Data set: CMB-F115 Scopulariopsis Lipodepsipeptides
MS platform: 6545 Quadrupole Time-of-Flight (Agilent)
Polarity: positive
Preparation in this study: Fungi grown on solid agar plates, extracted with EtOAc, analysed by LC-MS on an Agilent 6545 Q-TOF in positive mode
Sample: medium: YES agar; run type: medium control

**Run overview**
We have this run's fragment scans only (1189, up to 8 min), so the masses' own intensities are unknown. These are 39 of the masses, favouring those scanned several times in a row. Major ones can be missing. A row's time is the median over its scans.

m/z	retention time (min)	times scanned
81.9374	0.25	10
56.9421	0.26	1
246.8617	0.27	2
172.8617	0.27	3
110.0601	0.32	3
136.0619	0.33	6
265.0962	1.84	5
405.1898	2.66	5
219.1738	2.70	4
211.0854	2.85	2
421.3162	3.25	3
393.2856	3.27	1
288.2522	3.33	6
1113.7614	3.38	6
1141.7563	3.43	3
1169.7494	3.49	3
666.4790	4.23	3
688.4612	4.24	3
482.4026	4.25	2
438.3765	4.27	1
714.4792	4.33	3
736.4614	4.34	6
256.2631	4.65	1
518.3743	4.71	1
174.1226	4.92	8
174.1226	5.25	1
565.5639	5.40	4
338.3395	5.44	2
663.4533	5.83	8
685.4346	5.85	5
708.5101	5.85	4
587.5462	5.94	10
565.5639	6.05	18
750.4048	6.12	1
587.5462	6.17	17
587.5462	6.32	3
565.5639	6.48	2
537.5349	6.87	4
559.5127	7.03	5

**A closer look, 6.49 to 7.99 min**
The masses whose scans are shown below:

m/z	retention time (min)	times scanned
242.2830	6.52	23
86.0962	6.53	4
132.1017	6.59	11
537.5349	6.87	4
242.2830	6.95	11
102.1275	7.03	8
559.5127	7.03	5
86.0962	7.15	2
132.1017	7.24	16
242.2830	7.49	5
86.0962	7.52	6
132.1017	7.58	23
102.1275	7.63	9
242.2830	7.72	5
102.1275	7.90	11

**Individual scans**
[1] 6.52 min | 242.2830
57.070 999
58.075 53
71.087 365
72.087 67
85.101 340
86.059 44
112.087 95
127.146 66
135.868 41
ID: Ion formula C16H36N+; adduct and structure open. A better scan would help confirm this. Estimated probability 0.98.
Peaks: 57.070: C4H9+; 85.101: C6H13+

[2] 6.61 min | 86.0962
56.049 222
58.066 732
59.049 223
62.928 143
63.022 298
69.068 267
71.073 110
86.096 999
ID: Ion C5H12N+, likely [M+H]+ of C5H11N; structure open. Estimated probability 0.96.
Peaks: 56.049: C3H6N+ (C2H6 lost); 58.066: C3H8N+ (C2H4 lost); 86.096: C5H12N+ precursor
Candidates for C5H11N [M+H]+, with the chance of each: 1-ethyl-2-methylaziridine, CCN1CC1C, p=14%; 2-ethyl-2-methylaziridine, CCC1(C)CN1, p=6%; N-ethylprop-1-en-2-amine, C=C(C)NCC, p=5%; 2-ethyl-3-methylaziridine, CCC1NC1C, p=5%; other, p=70%

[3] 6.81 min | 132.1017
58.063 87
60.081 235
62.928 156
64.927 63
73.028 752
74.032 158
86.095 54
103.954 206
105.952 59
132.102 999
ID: Ion formula C6H14NO2+; adduct and structure open. A better scan would help confirm this. Estimated probability 0.98.
Peaks: 60.081: C3H10N+ (C3H4O2 lost); 73.028: C3H5O2+ (C3H9N lost); 132.102: C6H14NO2+ precursor
Candidates, with the chance of each: Beta-alanine betaine, C[N+](C)(C)CCC(=O)[O-] as [M]+, p=23%; Alanine betaine, CC(C(=O)[O-])[N+](C)(C)C as [M+H]+, p=6%; (3-hydroxy-2-oxopropyl)-trimethylazanium, C[N+](C)(C)CC(=O)CO as [M]+, p=5%; (2-methoxy-2-oxoethyl)-trimethylazanium, COC(=O)C[N+](C)(C)C as [M]+, p=4%; other, p=62%

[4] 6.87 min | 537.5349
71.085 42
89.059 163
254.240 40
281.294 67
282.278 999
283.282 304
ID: [M+H]+ of C34H68N2O2; a weak lead is N-[2-(hexadecanoylamino)ethyl]hexadecanamide, CCCCCCCCCCCCCCCC(=O)NCCNC(=O)CCCCCCCCCCCCCCC or something close to it. A better scan would help confirm this. Estimated probability 0.62.
Peaks: 71.085: C5H11+; 281.294: C18H37N2+; 282.278: C18H36NO+

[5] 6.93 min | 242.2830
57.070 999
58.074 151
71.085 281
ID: Ion formula C16H36N+; adduct and structure open. Estimated probability 1.00. Class: Organonitrogen compounds.
Peaks: 57.070: C4H9+; 71.085: C5H11+

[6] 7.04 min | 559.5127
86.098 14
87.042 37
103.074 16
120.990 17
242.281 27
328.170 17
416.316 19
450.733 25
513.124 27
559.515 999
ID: Ion formula C34H68N2NaO2+; adduct and structure open. This ion alone may not settle the call.

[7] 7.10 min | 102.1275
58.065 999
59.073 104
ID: Tentatively Triethylamine, CCN(CC)CC (C6H15N, [M+H]+). Estimated probability 0.58. Class: Organonitrogen compounds. A better scan would help confirm this.
Peaks: 58.065: C3H8N+ (C3H8 lost)
Candidates for C6H15N [M+H]+, with the chance of each: Triethylamine, CCN(CC)CC, p=58%; other, p=42%

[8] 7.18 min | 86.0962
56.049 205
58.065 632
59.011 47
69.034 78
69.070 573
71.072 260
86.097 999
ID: Ion formula C5H12N+; adduct and structure open. Estimated probability 1.00.
Peaks: 56.049: C3H6N+ (C2H6 lost); 58.065: C3H8N+ (C2H4 lost); 69.070: C5H9+ (NH3 lost); 86.097: C5H12N+ precursor

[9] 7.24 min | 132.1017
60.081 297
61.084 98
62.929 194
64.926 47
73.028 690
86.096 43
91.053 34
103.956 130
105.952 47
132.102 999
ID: Ion formula C6H14NO2+; adduct and structure open. Estimated probability 0.92.
Peaks: 60.081: C3H10N+ (C3H4O2 lost); 73.028: C3H5O2+ (C3H9N lost); 86.096: C5H12N+ (CH2O2 lost); 132.102: C6H14NO2+ precursor
Candidates for C6H14NO2 [M]+, with the chance of each: 2-formyloxyethyl(trimethyl)azanium, C[N+](C)(C)CCOC=O, p=48%; other, p=52%

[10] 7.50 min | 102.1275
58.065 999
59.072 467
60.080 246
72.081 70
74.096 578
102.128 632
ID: Ion C6H16N+, likely [M+H]+ of C6H15N; structure open. Estimated probability 0.98.
Peaks: 58.065: C3H8N+ (C3H8 lost); 60.080: C3H10N+ (C3H6 lost); 72.081: C4H10N+ (C2H6 lost); 74.096: C4H12N+ (C2H4 lost); 102.128: C6H16N+ precursor
Candidates for C6H15N [M+H]+, with the chance of each: Triethylamine, CCN(CC)CC, p=28%; hexylamine, CCCCCCN, p=5%; other, p=67%

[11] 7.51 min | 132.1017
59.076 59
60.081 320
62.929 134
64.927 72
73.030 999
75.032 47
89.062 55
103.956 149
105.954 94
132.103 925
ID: Ion formula C6H14NO2+; adduct and structure open. Estimated probability 0.92. Class: Organonitrogen compounds.
Peaks: 60.081: C3H10N+ (C3H4O2 lost); 73.030: C3H5O2+ (C3H9N lost); 132.103: C6H14NO2+ precursor
Candidates for C6H14NO2 [M]+, with the chance of each: 2-formyloxyethyl(trimethyl)azanium, C[N+](C)(C)CCOC=O, p=48%; other, p=52%

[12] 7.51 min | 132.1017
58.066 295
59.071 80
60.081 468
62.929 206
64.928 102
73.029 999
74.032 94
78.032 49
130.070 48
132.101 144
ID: Ion formula C6H14NO2+; adduct and structure open. Estimated probability 0.92. Class: Organonitrogen compounds.
Peaks: 58.066: C3H8N+ (C3H6O2 lost); 60.081: C3H10N+ (C3H4O2 lost); 73.029: C3H5O2+ (C3H9N lost); 132.101: C6H14NO2+ precursor
Candidates for C6H14NO2 [M]+, with the chance of each: 2-formyloxyethyl(trimethyl)azanium, C[N+](C)(C)CCOC=O, p=48%; other, p=52%

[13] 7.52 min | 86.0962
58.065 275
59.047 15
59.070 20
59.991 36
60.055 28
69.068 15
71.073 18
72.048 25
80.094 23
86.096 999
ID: Ion C5H12N+, likely [M+H]+ of C5H11N; structure open. Estimated probability 0.92.
Peaks: 58.065: C3H8N+ (C2H4 lost); 69.068: C5H9+ (NH3 lost); 86.096: C5H12N+ precursor
Candidates for C5H11N [M+H]+, with the chance of each: 2-ethyl-3-methylaziridine, CCC1NC1C, p=19%; 2-ethyl-2-methylaziridine, CCC1(C)CN1, p=7%; 2-ethyl-1-methylaziridine, CCC1CN1C, p=6%; other, p=68%

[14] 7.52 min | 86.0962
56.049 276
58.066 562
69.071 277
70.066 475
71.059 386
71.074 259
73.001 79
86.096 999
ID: Ion C5H12N+, likely [M+H]+ of C5H11N; structure open. Estimated probability 0.96.
Peaks: 56.049: C3H6N+ (C2H6 lost); 58.066: C3H8N+ (C2H4 lost); 69.071: C5H9+ (NH3 lost); 70.066: C4H8N+ (CH4 lost); 86.096: C5H12N+ precursor
Candidates for C5H11N [M+H]+, with the chance of each: 2-ethyl-3-methylaziridine, CCC1NC1C, p=27%; Piperidine, C1CCNCC1, p=18%; 1-methylpyrrolidine, CN1CCCC1, p=13%; other, p=42%

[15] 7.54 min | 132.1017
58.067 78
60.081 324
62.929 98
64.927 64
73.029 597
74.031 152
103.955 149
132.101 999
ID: Ion formula C6H14NO2+; adduct and structure open. Estimated probability 0.92.
Peaks: 58.067: C3H8N+ (C3H6O2 lost); 60.081: C3H10N+ (C3H4O2 lost); 73.029: C3H5O2+ (C3H9N lost); 132.101: C6H14NO2+ precursor
Candidates for C6H14NO2 [M]+, with the chance of each: 2-formyloxyethyl(trimethyl)azanium, C[N+](C)(C)CCOC=O, p=48%; other, p=52%

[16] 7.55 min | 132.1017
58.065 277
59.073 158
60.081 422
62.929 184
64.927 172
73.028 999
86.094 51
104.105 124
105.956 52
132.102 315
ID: Ion formula C6H14NO2+; adduct and structure open. Estimated probability 0.92.
Peaks: 58.065: C3H8N+ (C3H6O2 lost); 60.081: C3H10N+ (C3H4O2 lost); 73.028: C3H5O2+ (C3H9N lost); 132.102: C6H14NO2+ precursor
Candidates for C6H14NO2 [M]+, with the chance of each: 2-formyloxyethyl(trimethyl)azanium, C[N+](C)(C)CCOC=O, p=48%; other, p=52%

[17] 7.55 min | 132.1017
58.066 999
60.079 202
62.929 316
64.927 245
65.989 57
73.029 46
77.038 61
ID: Ion formula C6H14NO2+; adduct and structure open. Estimated probability 1.00.
Peaks: 58.066: C3H8N+ (C3H6O2 lost); 60.079: C3H10N+ (C3H4O2 lost); 73.029: C3H5O2+ (C3H9N lost)
Candidates, with the chance of each: Beta-alanine betaine, C[N+](C)(C)CCC(=O)[O-] as [M]+, p=26%; Alanine betaine, CC(C(=O)[O-])[N+](C)(C)C as [M+H]+, p=6%; (3-hydroxy-2-oxopropyl)-trimethylazanium, C[N+](C)(C)CC(=O)CO as [M]+, p=6%; (2-methoxy-2-oxoethyl)-trimethylazanium, COC(=O)C[N+](C)(C)C as [M]+, p=4%; other, p=58%

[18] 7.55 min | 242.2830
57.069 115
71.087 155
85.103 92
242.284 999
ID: Ion formula C16H36N+; adduct and structure open. Estimated probability 1.00.
Peaks: 57.069: C4H9+; 71.087: C5H11+; 242.284: C16H36N+ precursor

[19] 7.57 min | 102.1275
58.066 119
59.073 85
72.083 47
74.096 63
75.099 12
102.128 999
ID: Ion C6H16N+, likely [M+H]+ of C6H15N; structure open. Estimated probability 0.99.
Peaks: 58.066: C3H8N+ (C3H8 lost); 74.096: C4H12N+ (C2H4 lost); 102.128: C6H16N+ precursor
Candidates for C6H15N [M+H]+, with the chance of each: hexylamine, CCCCCCN, p=41%; Triethylamine, CCN(CC)CC, p=19%; 2,2-dimethylpropyl(methanidyl)azanium, [CH2-][NH2+]CC(C)(C)C, p=4%; other, p=36%

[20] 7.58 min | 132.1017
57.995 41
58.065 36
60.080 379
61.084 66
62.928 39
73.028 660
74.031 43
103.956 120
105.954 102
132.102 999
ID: Ion formula C6H14NO2+; adduct and structure open. Estimated probability 0.92.
Peaks: 58.065: C3H8N+ (C3H6O2 lost); 60.080: C3H10N+ (C3H4O2 lost); 73.028: C3H5O2+ (C3H9N lost); 132.102: C6H14NO2+ precursor
Candidates for C6H14NO2 [M]+, with the chance of each: 2-formyloxyethyl(trimethyl)azanium, C[N+](C)(C)CCOC=O, p=48%; other, p=52%

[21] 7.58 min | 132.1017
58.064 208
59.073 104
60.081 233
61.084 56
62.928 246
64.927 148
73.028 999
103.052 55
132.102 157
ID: Ion formula C6H14NO2+; adduct and structure open. Estimated probability 0.92.
Peaks: 58.064: C3H8N+ (C3H6O2 lost); 60.081: C3H10N+ (C3H4O2 lost); 73.028: C3H5O2+ (C3H9N lost); 132.102: C6H14NO2+ precursor
Candidates for C6H14NO2 [M]+, with the chance of each: 2-formyloxyethyl(trimethyl)azanium, C[N+](C)(C)CCOC=O, p=48%; other, p=52%

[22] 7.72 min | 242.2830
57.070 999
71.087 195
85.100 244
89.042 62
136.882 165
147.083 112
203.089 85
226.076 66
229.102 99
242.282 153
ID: Ion formula C16H36N+; adduct and structure open. Estimated probability 1.00.
Peaks: 57.070: C4H9+; 71.087: C5H11+; 85.100: C6H13+; 242.282: C16H36N+ precursor

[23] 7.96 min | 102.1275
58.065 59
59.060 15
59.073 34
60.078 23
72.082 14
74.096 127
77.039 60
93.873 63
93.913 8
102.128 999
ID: [M+H]+ of C6H15N, probably Triethylamine, CCN(CC)CC. Estimated probability 0.72. Class: Organonitrogen compounds. A better scan would help confirm this.
Peaks: 58.065: C3H8N+ (C3H8 lost); 74.096: C4H12N+ (C2H4 lost); 102.128: C6H16N+ precursor
Candidates for C6H15N [M+H]+, with the chance of each: Triethylamine, CCN(CC)CC, p=72%; other, p=28%

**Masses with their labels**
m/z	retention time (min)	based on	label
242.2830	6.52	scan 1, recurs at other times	probably C16H36N+ (perhaps background, or a peak's tail)
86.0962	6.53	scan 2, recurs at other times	probably C5H11N [M+H]+ (perhaps background, or a peak's tail)
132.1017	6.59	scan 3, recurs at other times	probably C6H14NO2+ (perhaps background, or a peak's tail)
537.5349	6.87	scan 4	tentatively N-[2-(hexadecanoylamino)ethyl]hexadecanamide or an isomer, C34H68N2O2 [M+H]+, usually a lab contaminant
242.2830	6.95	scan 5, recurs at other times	C16H36N+ (perhaps background, or a peak's tail)
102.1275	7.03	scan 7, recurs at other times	tentatively Triethylamine, C6H15N [M+H]+, usually a lab contaminant (perhaps background, or a peak's tail)
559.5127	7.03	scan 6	probably C34H68N2NaO2+
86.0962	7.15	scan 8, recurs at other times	C5H12N+ (perhaps background, or a peak's tail)
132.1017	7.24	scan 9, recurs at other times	C6H14NO2+ (perhaps background, or a peak's tail)
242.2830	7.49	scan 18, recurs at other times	C16H36N+ (perhaps background, or a peak's tail)
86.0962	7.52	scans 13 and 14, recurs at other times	probably C5H11N [M+H]+ (perhaps background, or a peak's tail)
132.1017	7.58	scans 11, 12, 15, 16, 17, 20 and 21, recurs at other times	C6H14NO2+ (perhaps background, or a peak's tail)
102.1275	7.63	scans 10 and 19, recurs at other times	probably C6H15N [M+H]+ (perhaps background, or a peak's tail)
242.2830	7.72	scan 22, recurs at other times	C16H36N+ (perhaps background, or a peak's tail)
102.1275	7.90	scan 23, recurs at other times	likely Triethylamine, C6H15N [M+H]+, usually a lab contaminant (perhaps background, or a peak's tail)